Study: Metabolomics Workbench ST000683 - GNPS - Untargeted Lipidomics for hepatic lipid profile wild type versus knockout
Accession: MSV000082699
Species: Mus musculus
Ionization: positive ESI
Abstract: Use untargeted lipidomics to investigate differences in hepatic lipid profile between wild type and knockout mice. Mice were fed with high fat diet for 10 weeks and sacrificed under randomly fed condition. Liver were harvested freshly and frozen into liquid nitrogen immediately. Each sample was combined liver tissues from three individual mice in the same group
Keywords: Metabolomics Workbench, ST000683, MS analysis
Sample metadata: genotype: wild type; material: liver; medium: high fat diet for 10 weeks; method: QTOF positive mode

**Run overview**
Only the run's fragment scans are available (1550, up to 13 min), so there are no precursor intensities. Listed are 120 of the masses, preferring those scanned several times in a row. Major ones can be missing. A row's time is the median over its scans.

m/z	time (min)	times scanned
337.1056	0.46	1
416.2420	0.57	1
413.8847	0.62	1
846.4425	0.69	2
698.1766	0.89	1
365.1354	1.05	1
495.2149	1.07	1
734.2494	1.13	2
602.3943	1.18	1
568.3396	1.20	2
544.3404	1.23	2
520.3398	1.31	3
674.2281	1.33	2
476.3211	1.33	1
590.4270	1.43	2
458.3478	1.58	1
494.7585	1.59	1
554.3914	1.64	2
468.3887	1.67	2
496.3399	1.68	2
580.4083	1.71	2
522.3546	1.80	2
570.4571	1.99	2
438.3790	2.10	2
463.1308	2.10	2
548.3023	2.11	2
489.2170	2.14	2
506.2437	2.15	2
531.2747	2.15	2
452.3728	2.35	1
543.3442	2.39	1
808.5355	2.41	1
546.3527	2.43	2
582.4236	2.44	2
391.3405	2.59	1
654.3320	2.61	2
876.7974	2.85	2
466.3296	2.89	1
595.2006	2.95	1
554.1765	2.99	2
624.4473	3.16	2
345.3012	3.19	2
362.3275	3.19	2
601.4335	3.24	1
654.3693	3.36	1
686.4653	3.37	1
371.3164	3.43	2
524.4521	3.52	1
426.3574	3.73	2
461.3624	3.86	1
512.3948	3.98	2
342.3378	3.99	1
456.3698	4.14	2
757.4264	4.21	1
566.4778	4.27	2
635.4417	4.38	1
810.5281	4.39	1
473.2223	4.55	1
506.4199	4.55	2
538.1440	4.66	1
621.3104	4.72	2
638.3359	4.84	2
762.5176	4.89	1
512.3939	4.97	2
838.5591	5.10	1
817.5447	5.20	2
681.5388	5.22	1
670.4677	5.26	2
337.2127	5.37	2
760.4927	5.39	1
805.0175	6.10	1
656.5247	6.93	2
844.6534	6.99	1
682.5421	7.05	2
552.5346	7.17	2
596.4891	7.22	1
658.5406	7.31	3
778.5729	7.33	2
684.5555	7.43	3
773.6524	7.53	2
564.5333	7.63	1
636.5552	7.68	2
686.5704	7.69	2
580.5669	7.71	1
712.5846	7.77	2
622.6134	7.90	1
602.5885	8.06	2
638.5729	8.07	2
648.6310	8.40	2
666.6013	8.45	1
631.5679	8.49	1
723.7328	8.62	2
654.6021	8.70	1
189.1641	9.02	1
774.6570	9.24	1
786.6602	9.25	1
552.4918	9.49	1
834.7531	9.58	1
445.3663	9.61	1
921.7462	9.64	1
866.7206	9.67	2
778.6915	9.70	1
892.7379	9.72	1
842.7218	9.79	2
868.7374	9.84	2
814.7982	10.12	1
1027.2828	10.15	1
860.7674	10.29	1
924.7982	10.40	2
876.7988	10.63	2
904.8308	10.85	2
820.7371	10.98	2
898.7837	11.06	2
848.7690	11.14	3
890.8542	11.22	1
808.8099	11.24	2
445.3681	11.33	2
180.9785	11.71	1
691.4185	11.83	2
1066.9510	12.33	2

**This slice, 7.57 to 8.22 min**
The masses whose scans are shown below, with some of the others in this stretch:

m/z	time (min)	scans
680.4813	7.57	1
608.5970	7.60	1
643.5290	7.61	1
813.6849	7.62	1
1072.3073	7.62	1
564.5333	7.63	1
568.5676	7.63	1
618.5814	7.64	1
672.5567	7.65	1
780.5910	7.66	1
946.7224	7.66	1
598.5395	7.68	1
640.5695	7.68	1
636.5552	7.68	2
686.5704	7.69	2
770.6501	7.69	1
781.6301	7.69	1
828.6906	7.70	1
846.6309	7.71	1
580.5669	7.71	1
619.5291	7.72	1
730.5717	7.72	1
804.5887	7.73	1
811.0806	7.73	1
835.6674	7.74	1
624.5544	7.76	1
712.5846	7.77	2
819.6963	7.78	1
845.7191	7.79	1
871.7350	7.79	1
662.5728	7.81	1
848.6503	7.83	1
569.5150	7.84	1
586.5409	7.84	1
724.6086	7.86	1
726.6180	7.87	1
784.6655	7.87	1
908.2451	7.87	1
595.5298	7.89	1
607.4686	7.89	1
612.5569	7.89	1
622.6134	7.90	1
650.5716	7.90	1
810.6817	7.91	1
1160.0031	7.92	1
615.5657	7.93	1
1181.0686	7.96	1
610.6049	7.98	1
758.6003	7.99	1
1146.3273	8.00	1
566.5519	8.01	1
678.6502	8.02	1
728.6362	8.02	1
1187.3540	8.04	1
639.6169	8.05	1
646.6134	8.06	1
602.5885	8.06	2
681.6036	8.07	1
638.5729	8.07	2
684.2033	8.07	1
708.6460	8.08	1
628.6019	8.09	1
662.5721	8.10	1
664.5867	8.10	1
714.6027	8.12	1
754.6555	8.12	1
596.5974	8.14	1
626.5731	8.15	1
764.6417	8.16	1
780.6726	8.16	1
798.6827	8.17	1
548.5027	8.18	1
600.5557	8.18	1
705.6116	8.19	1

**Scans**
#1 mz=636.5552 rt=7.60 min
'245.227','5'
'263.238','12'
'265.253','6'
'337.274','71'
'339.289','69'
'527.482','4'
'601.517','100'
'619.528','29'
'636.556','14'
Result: Fragments are those of a diacylglycerol. Mass fits DG 18:1_18:2, C39H70O5, as [M+NH4]+.
Peaks:
m/z 636.556 C39H74NO5+ precursor
m/z 619.528 C39H71O5+
m/z 601.517 C39H69O4+
m/z 527.482 C36H63O2+
m/z 339.289 C21H39O3+
m/z 337.274 C21H37O3+
m/z 265.253 C18H33O+
m/z 263.238 C18H31O+
m/z 245.227 C18H29+

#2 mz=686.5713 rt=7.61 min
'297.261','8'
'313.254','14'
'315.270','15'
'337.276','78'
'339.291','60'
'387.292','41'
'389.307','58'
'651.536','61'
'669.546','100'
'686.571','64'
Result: diacylglycerol; DG 40:6; C43H72O5; [M+NH4]+.
Peaks:
m/z 686.571 C43H76NO5+ precursor
m/z 669.546 C43H73O5+
m/z 651.536 C43H71O4+
m/z 389.307 C25H41O3+
m/z 387.292 C25H39O3+
m/z 339.291 C21H39O3+
m/z 337.276 C21H37O3+
m/z 315.270 C22H35O+
m/z 313.254 C22H33O+

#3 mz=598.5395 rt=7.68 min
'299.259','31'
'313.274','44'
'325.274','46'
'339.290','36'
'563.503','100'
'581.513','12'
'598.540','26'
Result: DG 33:1, C36H68O5, [M+NH4]+; diacylglycerol by its class-specific fragments.
Peaks:
m/z 598.540 C36H72NO5+ precursor
m/z 581.513 C36H69O5+
m/z 563.503 C36H67O4+
m/z 339.290 C21H39O3+
m/z 325.274 C20H37O3+
m/z 313.274 C19H37O3+
m/z 299.259 C18H35O3+

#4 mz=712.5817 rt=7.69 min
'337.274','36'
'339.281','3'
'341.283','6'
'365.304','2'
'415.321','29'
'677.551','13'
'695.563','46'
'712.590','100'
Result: Best ion formula, uncertain: C45H78NO5+.
Peaks:
m/z 712.590 C45H78NO5+ precursor
m/z 695.563 C45H75O5+
m/z 677.551 C45H73O4+
m/z 415.321 C27H43O3+
m/z 341.283 C24H37O+
m/z 337.274 C21H37O3+

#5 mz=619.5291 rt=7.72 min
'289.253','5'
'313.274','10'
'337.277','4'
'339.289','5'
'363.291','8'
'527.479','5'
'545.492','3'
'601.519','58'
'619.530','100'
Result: Comes out with scan 1, and the two masses fit one molecule, C39H70O5, as [M+NH4]+ there and [M+H]+ here. So this ion is probably C39H71O5+.
Peaks:
m/z 619.530 C39H71O5+ precursor
m/z 601.519 C39H69O4+
m/z 545.492 C36H65O3+
m/z 527.479 C36H63O2+
m/z 363.291 C23H39O3+
m/z 339.289 C21H39O3+
m/z 313.274 C19H37O3+
m/z 289.253 C20H33O+

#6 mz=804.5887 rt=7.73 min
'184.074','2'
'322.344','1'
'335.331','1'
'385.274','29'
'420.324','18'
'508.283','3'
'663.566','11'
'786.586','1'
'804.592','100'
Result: Composition C47H83NO7P+; not identified further. Confidence 0.95.
Peaks:
m/z 804.592 C47H83NO7P+ precursor
m/z 508.283 C27H43NO6P+
m/z 184.074 C5H15NO4P+

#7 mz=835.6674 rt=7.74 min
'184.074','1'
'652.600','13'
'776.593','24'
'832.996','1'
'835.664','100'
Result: Lipid SM 42:2;O2 (C47H93N2O6P, [M+Na]+); chains and positions are not fixed. Confidence 0.95.
Peaks:
m/z 835.664 C47H93N2NaO6P+ precursor
m/z 776.593 C44H84NNaO6P+

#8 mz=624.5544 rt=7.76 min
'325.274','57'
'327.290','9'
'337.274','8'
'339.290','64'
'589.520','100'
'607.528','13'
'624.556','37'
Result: The fragments point to diacylglycerol: DG 17:1_18:1, C38H70O5, [M+NH4]+.
Peaks:
m/z 624.556 C38H74NO5+ precursor
m/z 607.528 C38H71O5+
m/z 589.520 C38H69O4+
m/z 339.290 C21H39O3+
m/z 337.274 C21H37O3+
m/z 327.290 C20H39O3+
m/z 325.274 C20H37O3+

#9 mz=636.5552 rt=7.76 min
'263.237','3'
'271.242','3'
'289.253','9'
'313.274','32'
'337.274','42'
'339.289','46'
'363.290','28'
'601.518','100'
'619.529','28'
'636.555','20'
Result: diacylglycerol; DG 36:3; C39H70O5; [M+NH4]+.
Peaks:
m/z 636.555 C39H74NO5+ precursor
m/z 619.529 C39H71O5+
m/z 601.518 C39H69O4+
m/z 363.290 C23H39O3+
m/z 339.289 C21H39O3+
m/z 337.274 C21H37O3+
m/z 313.274 C19H37O3+
m/z 289.253 C20H33O+

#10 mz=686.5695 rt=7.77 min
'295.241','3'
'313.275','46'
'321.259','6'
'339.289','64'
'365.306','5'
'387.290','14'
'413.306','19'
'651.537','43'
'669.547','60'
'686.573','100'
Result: Fragments are those of a diacylglycerol. Mass fits DG 40:6, C43H72O5, as [M+NH4]+.
Peaks:
m/z 686.573 C43H76NO5+ precursor
m/z 669.547 C43H73O5+
m/z 651.537 C43H71O4+
m/z 413.306 C27H41O3+
m/z 387.290 C25H39O3+
m/z 365.306 C23H41O3+
m/z 339.289 C21H39O3+
m/z 321.259 C24H33+
m/z 313.275 C19H37O3+
m/z 295.241 C22H31+

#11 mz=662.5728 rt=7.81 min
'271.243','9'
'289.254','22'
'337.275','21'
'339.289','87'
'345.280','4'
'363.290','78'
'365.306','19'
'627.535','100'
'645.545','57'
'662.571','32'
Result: Fragments are those of a diacylglycerol. Mass fits DG 18:1_20:3, C41H72O5, as [M+NH4]+.
Peaks:
m/z 662.571 C41H76NO5+ precursor
m/z 645.545 C41H73O5+
m/z 627.535 C41H71O4+
m/z 365.306 C23H41O3+
m/z 363.290 C23H39O3+
m/z 345.280 C23H37O2+
m/z 339.289 C21H39O3+
m/z 337.275 C21H37O3+
m/z 289.254 C20H33O+
m/z 271.243 C20H31+

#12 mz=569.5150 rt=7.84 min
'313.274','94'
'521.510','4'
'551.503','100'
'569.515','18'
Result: Best ion formula, uncertain: C35H69O5+.
Peaks:
m/z 569.515 C35H69O5+ precursor
m/z 551.503 C35H67O4+
m/z 313.274 C19H37O3+

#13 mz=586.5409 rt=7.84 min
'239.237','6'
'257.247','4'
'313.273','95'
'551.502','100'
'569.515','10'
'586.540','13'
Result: [M+NH4]+ of DG 16:0_16:0, C35H68O5 (rule-based lipid annotation).
Peaks:
m/z 586.540 C35H72NO5+ precursor
m/z 569.515 C35H69O5+
m/z 551.502 C35H67O4+
m/z 313.273 C19H37O3+
m/z 257.247 C16H33O2+
m/z 239.237 C16H31O+

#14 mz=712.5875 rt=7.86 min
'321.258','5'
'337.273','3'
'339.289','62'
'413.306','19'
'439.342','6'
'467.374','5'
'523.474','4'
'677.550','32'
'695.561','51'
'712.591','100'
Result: Fragments are those of a diacylglycerol. Mass fits DG 18:1_24:6, C45H74O5, as [M+NH4]+.
Peaks:
m/z 712.591 C45H78NO5+ precursor
m/z 695.561 C45H75O5+
m/z 677.550 C45H73O4+
m/z 523.474 C33H63O4+
m/z 467.374 C28H51O5+
m/z 439.342 C26H47O5+
m/z 413.306 C27H41O3+
m/z 339.289 C21H39O3+
m/z 337.273 C21H37O3+
m/z 321.258 C24H33+

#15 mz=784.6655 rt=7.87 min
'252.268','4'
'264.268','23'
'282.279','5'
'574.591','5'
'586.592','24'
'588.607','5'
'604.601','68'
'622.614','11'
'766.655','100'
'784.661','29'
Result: Likely formula C46H89NO8 ([M+H]+, ion C46H90NO8+). Confidence 1.00. Class: Sphingolipids.
Peaks:
m/z 784.661 C46H90NO8+ precursor
m/z 766.655 C46H88NO7+
m/z 622.614 C40H80NO3+
m/z 604.601 C40H78NO2+
m/z 588.607 C40H78NO+
m/z 586.592 C40H76NO+
m/z 574.591 C39H76NO+
m/z 282.279 C18H36NO+
m/z 264.268 C18H34N+

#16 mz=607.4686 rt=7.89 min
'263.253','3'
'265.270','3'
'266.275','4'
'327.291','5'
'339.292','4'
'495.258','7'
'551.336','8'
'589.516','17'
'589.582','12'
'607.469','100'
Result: Appears at about the same time as scan 13, and together they fit one molecule, C35H68O5, as [M+NH4]+ there and [M+K]+ here. The ion is then C35H68KO5+.

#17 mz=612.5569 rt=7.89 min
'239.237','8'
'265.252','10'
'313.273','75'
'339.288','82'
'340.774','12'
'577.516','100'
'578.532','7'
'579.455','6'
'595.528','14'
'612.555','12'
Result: The fragments point to diacylglycerol: DG 16:0_18:1, C37H70O5, [M+NH4]+.
Peaks:
m/z 612.555 C37H74NO5+ precursor
m/z 595.528 C37H71O5+
m/z 577.516 C37H69O4+
m/z 339.288 C21H39O3+
m/z 313.273 C19H37O3+
m/z 265.252 C18H33O+
m/z 239.237 C16H31O+

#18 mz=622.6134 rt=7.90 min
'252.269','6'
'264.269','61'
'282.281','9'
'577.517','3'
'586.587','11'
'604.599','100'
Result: [M+H]+ of Cer 18:1;O2/22:0, C40H79NO3 (rule-based lipid annotation).
Peaks:
m/z 282.281 C18H36NO+
m/z 264.269 C18H34N+
m/z 252.269 C17H34N+

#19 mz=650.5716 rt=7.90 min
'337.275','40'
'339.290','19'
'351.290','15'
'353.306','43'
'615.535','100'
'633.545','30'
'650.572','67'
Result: diacylglycerol; DG 37:3; C40H72O5; [M+NH4]+.
Peaks:
m/z 650.572 C40H76NO5+ precursor
m/z 633.545 C40H73O5+
m/z 615.535 C40H71O4+
m/z 353.306 C22H41O3+
m/z 351.290 C22H39O3+
m/z 339.290 C21H39O3+
m/z 337.275 C21H37O3+

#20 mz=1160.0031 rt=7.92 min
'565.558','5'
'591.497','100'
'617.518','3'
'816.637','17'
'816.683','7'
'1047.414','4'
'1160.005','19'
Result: Elutes with scan 13, and together they fit one molecule, C35H68O5, as [M+NH4]+ there and [2M+Na]+ here. That would make the ion C70H136NaO10+.

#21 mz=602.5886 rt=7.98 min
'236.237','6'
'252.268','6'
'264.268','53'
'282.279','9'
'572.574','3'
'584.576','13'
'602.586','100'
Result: Composition C40H76NO2+; not identified further. Confidence 0.98. Class: Sphingolipids.
Peaks:
m/z 602.586 C40H76NO2+ precursor
m/z 584.576 C40H74NO+
m/z 572.574 C39H74NO+
m/z 282.279 C18H36NO+
m/z 264.268 C18H34N+
m/z 252.268 C17H34N+
m/z 236.237 C16H30N+

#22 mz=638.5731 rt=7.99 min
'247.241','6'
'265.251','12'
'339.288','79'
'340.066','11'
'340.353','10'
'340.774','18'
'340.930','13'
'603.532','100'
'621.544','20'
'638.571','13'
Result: Level 3: DG 18:1_18:1 | C39H72O5 | [M+NH4]+. Chain lengths come from the fragments; sn-positions and double-bond positions are open.
Peaks:
m/z 638.571 C39H76NO5+ precursor
m/z 621.544 C39H73O5+
m/z 603.532 C39H71O4+
m/z 339.288 C21H39O3+
m/z 265.251 C18H33O+
m/z 247.241 C18H31+

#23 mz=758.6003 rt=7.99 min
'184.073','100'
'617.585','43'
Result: Composition C43H85NO7P+; not identified further. Confidence 0.99. Class: Glycerophospholipids.
Peaks:
m/z 617.585 C41H77O3+
m/z 184.073 C5H15NO4P+

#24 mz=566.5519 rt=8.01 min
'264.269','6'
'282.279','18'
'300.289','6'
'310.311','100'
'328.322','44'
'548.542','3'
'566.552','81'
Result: Composition C36H72NO3+; not identified further. Confidence 1.00. Class: Fatty Acyls.
Peaks:
m/z 566.552 C36H72NO3+ precursor
m/z 328.322 C20H42NO2+
m/z 310.311 C20H40NO+
m/z 300.289 C18H38NO2+
m/z 282.279 C18H36NO+
m/z 264.269 C18H34N+

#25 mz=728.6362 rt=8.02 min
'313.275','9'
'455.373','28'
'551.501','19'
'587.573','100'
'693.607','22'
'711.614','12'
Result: Losses from the precursor: NH3 to 711.614. Candidate ion formulas, none certain: C43H86NO7+, score 0.53. If right, neutral C43H85NO7, [M+H]+. Under C43H86NO7+: fragments: 711.614 C43H83O7+, 693.607 C43H81O6+, 587.573 C40H75O2+, 551.501 C35H67O4+, 455.373 C27H51O5+, 313.275 C19H37O3+.

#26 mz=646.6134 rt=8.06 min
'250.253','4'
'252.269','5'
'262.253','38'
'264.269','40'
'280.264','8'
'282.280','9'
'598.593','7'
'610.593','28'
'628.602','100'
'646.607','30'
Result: Fragments are those of a ceramide. Mass fits Cer 42:3;O2, C42H79NO3, as [M+H]+.
Peaks:
m/z 646.607 C42H80NO3+ precursor
m/z 628.602 C42H78NO2+
m/z 610.593 C42H76NO+
m/z 598.593 C41H76NO+
m/z 282.280 C18H36NO+
m/z 280.264 C18H34NO+
m/z 264.269 C18H34N+
m/z 262.253 C18H32N+
m/z 252.269 C17H34N+
m/z 250.253 C17H32N+

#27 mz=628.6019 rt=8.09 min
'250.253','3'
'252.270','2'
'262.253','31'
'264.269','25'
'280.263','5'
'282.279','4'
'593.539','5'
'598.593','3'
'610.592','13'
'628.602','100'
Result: Elutes with scan 26, and the two masses fit one molecule, C42H79NO3, as [M+H]+ there and [M+H-H2O]+ here. The ion is then C42H78NO2+.
Peaks:
m/z 628.602 C42H78NO2+ precursor
m/z 610.592 C42H76NO+
m/z 598.593 C41H76NO+
m/z 282.279 C18H36NO+
m/z 280.263 C18H34NO+
m/z 264.269 C18H34N+
m/z 262.253 C18H32N+
m/z 252.270 C17H34N+
m/z 250.253 C17H32N+

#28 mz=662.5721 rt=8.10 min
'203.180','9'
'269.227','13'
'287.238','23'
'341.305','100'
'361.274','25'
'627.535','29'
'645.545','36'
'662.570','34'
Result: DG 18:0_20:4, C41H72O5, [M+NH4]+; diacylglycerol by its class-specific fragments.
Peaks:
m/z 662.570 C41H76NO5+ precursor
m/z 645.545 C41H73O5+
m/z 627.535 C41H71O4+
m/z 361.274 C23H37O3+
m/z 341.305 C21H41O3+
m/z 287.238 C20H31O+
m/z 269.227 C20H29+
m/z 203.180 C15H23+

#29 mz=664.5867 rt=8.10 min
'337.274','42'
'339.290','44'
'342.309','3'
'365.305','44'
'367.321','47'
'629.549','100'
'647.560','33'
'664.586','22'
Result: DG 38:3, C41H74O5, [M+NH4]+; diacylglycerol by its class-specific fragments.
Peaks:
m/z 664.586 C41H78NO5+ precursor
m/z 647.560 C41H75O5+
m/z 629.549 C41H73O4+
m/z 367.321 C23H43O3+
m/z 365.305 C23H41O3+
m/z 339.290 C21H39O3+
m/z 337.274 C21H37O3+

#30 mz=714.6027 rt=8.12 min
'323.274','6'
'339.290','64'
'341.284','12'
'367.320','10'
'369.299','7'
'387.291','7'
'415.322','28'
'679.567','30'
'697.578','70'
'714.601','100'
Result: Level 3: DG 18:1_24:5 | C45H76O5 | [M+NH4]+.
Peaks:
m/z 714.601 C45H80NO5+ precursor
m/z 697.578 C45H77O5+
m/z 679.567 C45H75O4+
m/z 415.322 C27H43O3+
m/z 387.291 C25H39O3+
m/z 369.299 C22H41O4+
m/z 367.320 C23H43O3+
m/z 341.284 C24H37O+
m/z 339.290 C21H39O3+
m/z 323.274 C24H35+

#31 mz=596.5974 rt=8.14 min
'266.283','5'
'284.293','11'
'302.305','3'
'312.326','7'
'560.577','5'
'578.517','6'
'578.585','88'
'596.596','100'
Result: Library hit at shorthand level: Cer 38:0;O2 | C38H77NO3 | [M+H]+. Belongs to ceramide.
Peaks:
m/z 596.596 C38H78NO3+ precursor
m/z 578.585 C38H76NO2+
m/z 560.577 C38H74NO+
m/z 312.326 C20H42NO+
m/z 302.305 C18H40NO2+
m/z 266.283 C18H36N+

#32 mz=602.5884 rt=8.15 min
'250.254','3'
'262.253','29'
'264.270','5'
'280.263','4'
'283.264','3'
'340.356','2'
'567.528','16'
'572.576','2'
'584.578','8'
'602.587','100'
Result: Composition C40H76NO2+; not identified further. Confidence 0.97.
Peaks:
m/z 602.587 C40H76NO2+ precursor
m/z 584.578 C40H74NO+
m/z 572.576 C39H74NO+
m/z 340.356 C22H46NO+
m/z 283.264 C18H35O2+
m/z 280.263 C18H34NO+
m/z 264.270 C18H34N+
m/z 262.253 C18H32N+
m/z 250.254 C17H32N+

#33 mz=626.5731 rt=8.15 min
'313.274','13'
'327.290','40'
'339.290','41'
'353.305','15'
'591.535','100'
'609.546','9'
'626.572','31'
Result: diacylglycerol; DG 35:1; C38H72O5; [M+NH4]+.
Peaks:
m/z 626.572 C38H76NO5+ precursor
m/z 609.546 C38H73O5+
m/z 591.535 C38H71O4+
m/z 353.305 C22H41O3+
m/z 339.290 C21H39O3+
m/z 327.290 C20H39O3+
m/z 313.274 C19H37O3+

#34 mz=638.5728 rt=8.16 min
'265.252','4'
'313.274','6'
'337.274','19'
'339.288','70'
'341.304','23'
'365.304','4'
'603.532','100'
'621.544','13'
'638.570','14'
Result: Fragments are those of a diacylglycerol. Mass fits DG 18:1_18:1, C39H72O5, as [M+NH4]+.
Peaks:
m/z 638.570 C39H76NO5+ precursor
m/z 621.544 C39H73O5+
m/z 603.532 C39H71O4+
m/z 341.304 C21H41O3+
m/z 339.288 C21H39O3+
m/z 337.274 C21H37O3+
m/z 313.274 C19H37O3+

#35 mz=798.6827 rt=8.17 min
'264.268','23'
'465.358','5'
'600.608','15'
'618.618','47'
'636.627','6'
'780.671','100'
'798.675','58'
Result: Best formula C47H91NO8 as [M+H]+; not identified further.
Peaks:
m/z 798.675 C47H92NO8+ precursor
m/z 780.671 C47H90NO7+
m/z 636.627 C41H82NO3+
m/z 618.618 C41H80NO2+
m/z 600.608 C41H78NO+
m/z 264.268 C18H34N+

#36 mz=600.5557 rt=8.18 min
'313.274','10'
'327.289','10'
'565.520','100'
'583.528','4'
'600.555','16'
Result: Best ion formula, uncertain: C36H74NO5+.
Peaks:
m/z 600.555 C36H74NO5+ precursor
m/z 565.520 C36H69O4+
m/z 327.289 C20H39O3+
m/z 313.274 C19H37O3+

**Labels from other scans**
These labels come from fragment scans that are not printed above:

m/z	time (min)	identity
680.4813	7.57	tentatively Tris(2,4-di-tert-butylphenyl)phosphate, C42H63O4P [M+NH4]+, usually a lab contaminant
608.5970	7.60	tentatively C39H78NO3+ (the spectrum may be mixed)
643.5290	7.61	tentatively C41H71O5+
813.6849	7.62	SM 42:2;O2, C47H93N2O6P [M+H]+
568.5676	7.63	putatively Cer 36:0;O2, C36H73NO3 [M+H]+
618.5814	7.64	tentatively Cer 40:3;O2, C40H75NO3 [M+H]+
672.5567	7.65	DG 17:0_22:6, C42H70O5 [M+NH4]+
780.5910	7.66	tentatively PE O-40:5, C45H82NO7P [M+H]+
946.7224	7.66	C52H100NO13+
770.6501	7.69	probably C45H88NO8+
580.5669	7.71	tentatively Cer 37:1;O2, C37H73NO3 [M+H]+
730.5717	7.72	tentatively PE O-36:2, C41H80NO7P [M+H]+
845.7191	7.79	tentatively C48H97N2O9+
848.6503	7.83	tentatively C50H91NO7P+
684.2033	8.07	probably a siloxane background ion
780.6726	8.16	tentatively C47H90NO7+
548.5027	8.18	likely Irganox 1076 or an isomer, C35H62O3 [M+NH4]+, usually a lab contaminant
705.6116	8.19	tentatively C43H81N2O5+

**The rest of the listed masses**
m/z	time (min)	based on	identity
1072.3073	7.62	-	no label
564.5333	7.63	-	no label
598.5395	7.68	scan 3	DG 33:1, C36H68O5 [M+NH4]+
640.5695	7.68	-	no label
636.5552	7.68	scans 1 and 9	DG 18:1_18:2, C39H70O5 [M+NH4]+
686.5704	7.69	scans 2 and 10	DG 40:6, C43H72O5 [M+NH4]+
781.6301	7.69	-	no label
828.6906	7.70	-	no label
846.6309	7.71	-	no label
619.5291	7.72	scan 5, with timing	probably [M+H]+ of the molecule that gives 636.5552 (DG 18:1_18:2)
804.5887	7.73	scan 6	C47H83NO7P+
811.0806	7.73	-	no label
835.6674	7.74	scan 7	SM 42:2;O2, C47H93N2O6P [M+Na]+
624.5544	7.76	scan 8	DG 17:1_18:1, C38H70O5 [M+NH4]+
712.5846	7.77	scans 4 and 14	DG 18:1_24:6, C45H74O5 [M+NH4]+
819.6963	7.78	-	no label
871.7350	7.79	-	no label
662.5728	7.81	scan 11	DG 18:1_20:3, C41H72O5 [M+NH4]+
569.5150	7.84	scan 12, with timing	probably [M+H]+ of the molecule that gives 586.5409 (DG 16:0_16:0)
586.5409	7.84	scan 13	DG 16:0_16:0, C35H68O5 [M+NH4]+
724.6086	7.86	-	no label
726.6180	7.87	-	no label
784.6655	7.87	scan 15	probably C46H89NO8 [M+H]+
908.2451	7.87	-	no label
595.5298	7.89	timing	probably [M+H]+ of the molecule that gives 612.5569 (DG 16:0_18:1)
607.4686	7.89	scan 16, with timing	probably [M+K]+ of the molecule that gives 586.5409 (DG 16:0_16:0)
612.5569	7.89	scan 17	DG 16:0_18:1, C37H70O5 [M+NH4]+
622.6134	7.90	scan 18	Cer 18:1;O2/22:0, C40H79NO3 [M+H]+
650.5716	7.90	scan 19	DG 37:3, C40H72O5 [M+NH4]+
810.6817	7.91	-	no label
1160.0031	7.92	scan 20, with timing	probably [2M+Na]+ of the molecule that gives 586.5409 (DG 16:0_16:0)
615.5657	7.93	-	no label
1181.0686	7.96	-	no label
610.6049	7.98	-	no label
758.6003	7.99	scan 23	C43H85NO7P+
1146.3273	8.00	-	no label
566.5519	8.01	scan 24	C36H72NO3+
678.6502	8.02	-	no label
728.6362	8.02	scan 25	no label
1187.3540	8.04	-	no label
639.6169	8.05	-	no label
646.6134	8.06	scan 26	Cer 42:3;O2, C42H79NO3 [M+H]+
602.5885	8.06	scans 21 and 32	C40H76NO2+
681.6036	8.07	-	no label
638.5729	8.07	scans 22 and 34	DG 18:1_18:1, C39H72O5 [M+NH4]+
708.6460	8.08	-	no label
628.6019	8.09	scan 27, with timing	probably [M+H-H2O]+ of the molecule that gives 646.6134 (Cer 42:3;O2)
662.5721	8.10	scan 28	DG 18:0_20:4, C41H72O5 [M+NH4]+
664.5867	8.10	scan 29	DG 38:3, C41H74O5 [M+NH4]+
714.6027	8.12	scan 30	DG 18:1_24:5, C45H76O5 [M+NH4]+
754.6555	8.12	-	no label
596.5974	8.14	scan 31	putatively Cer 38:0;O2, C38H77NO3 [M+H]+
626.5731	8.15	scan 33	DG 35:1, C38H72O5 [M+NH4]+
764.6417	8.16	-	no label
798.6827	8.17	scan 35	probably C47H91NO8 [M+H]+
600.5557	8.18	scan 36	tentatively C36H74NO5+

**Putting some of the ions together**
- At 7.68 min, 2 masses probably come from one molecule, DG 18:1_18:2 (C39H70O5): 636.5552 [M+NH4]+ and 619.5291 [M+H]+.
- At 7.84 min, 4 masses probably come from one molecule, DG 16:0_16:0 (C35H68O5): 586.5409 [M+NH4]+, 569.5150 [M+H]+, 607.4686 [M+K]+ and 1160.0031 [2M+Na]+.
- At 7.89 min, 2 masses probably come from one molecule, DG 16:0_18:1 (C37H70O5): 612.5569 [M+NH4]+ and 595.5298 [M+H]+.
- At 8.06 min, 2 masses probably come from one molecule, Cer 42:3;O2 (C42H79NO3): 646.6134 [M+H]+ and 628.6019 [M+H-H2O]+.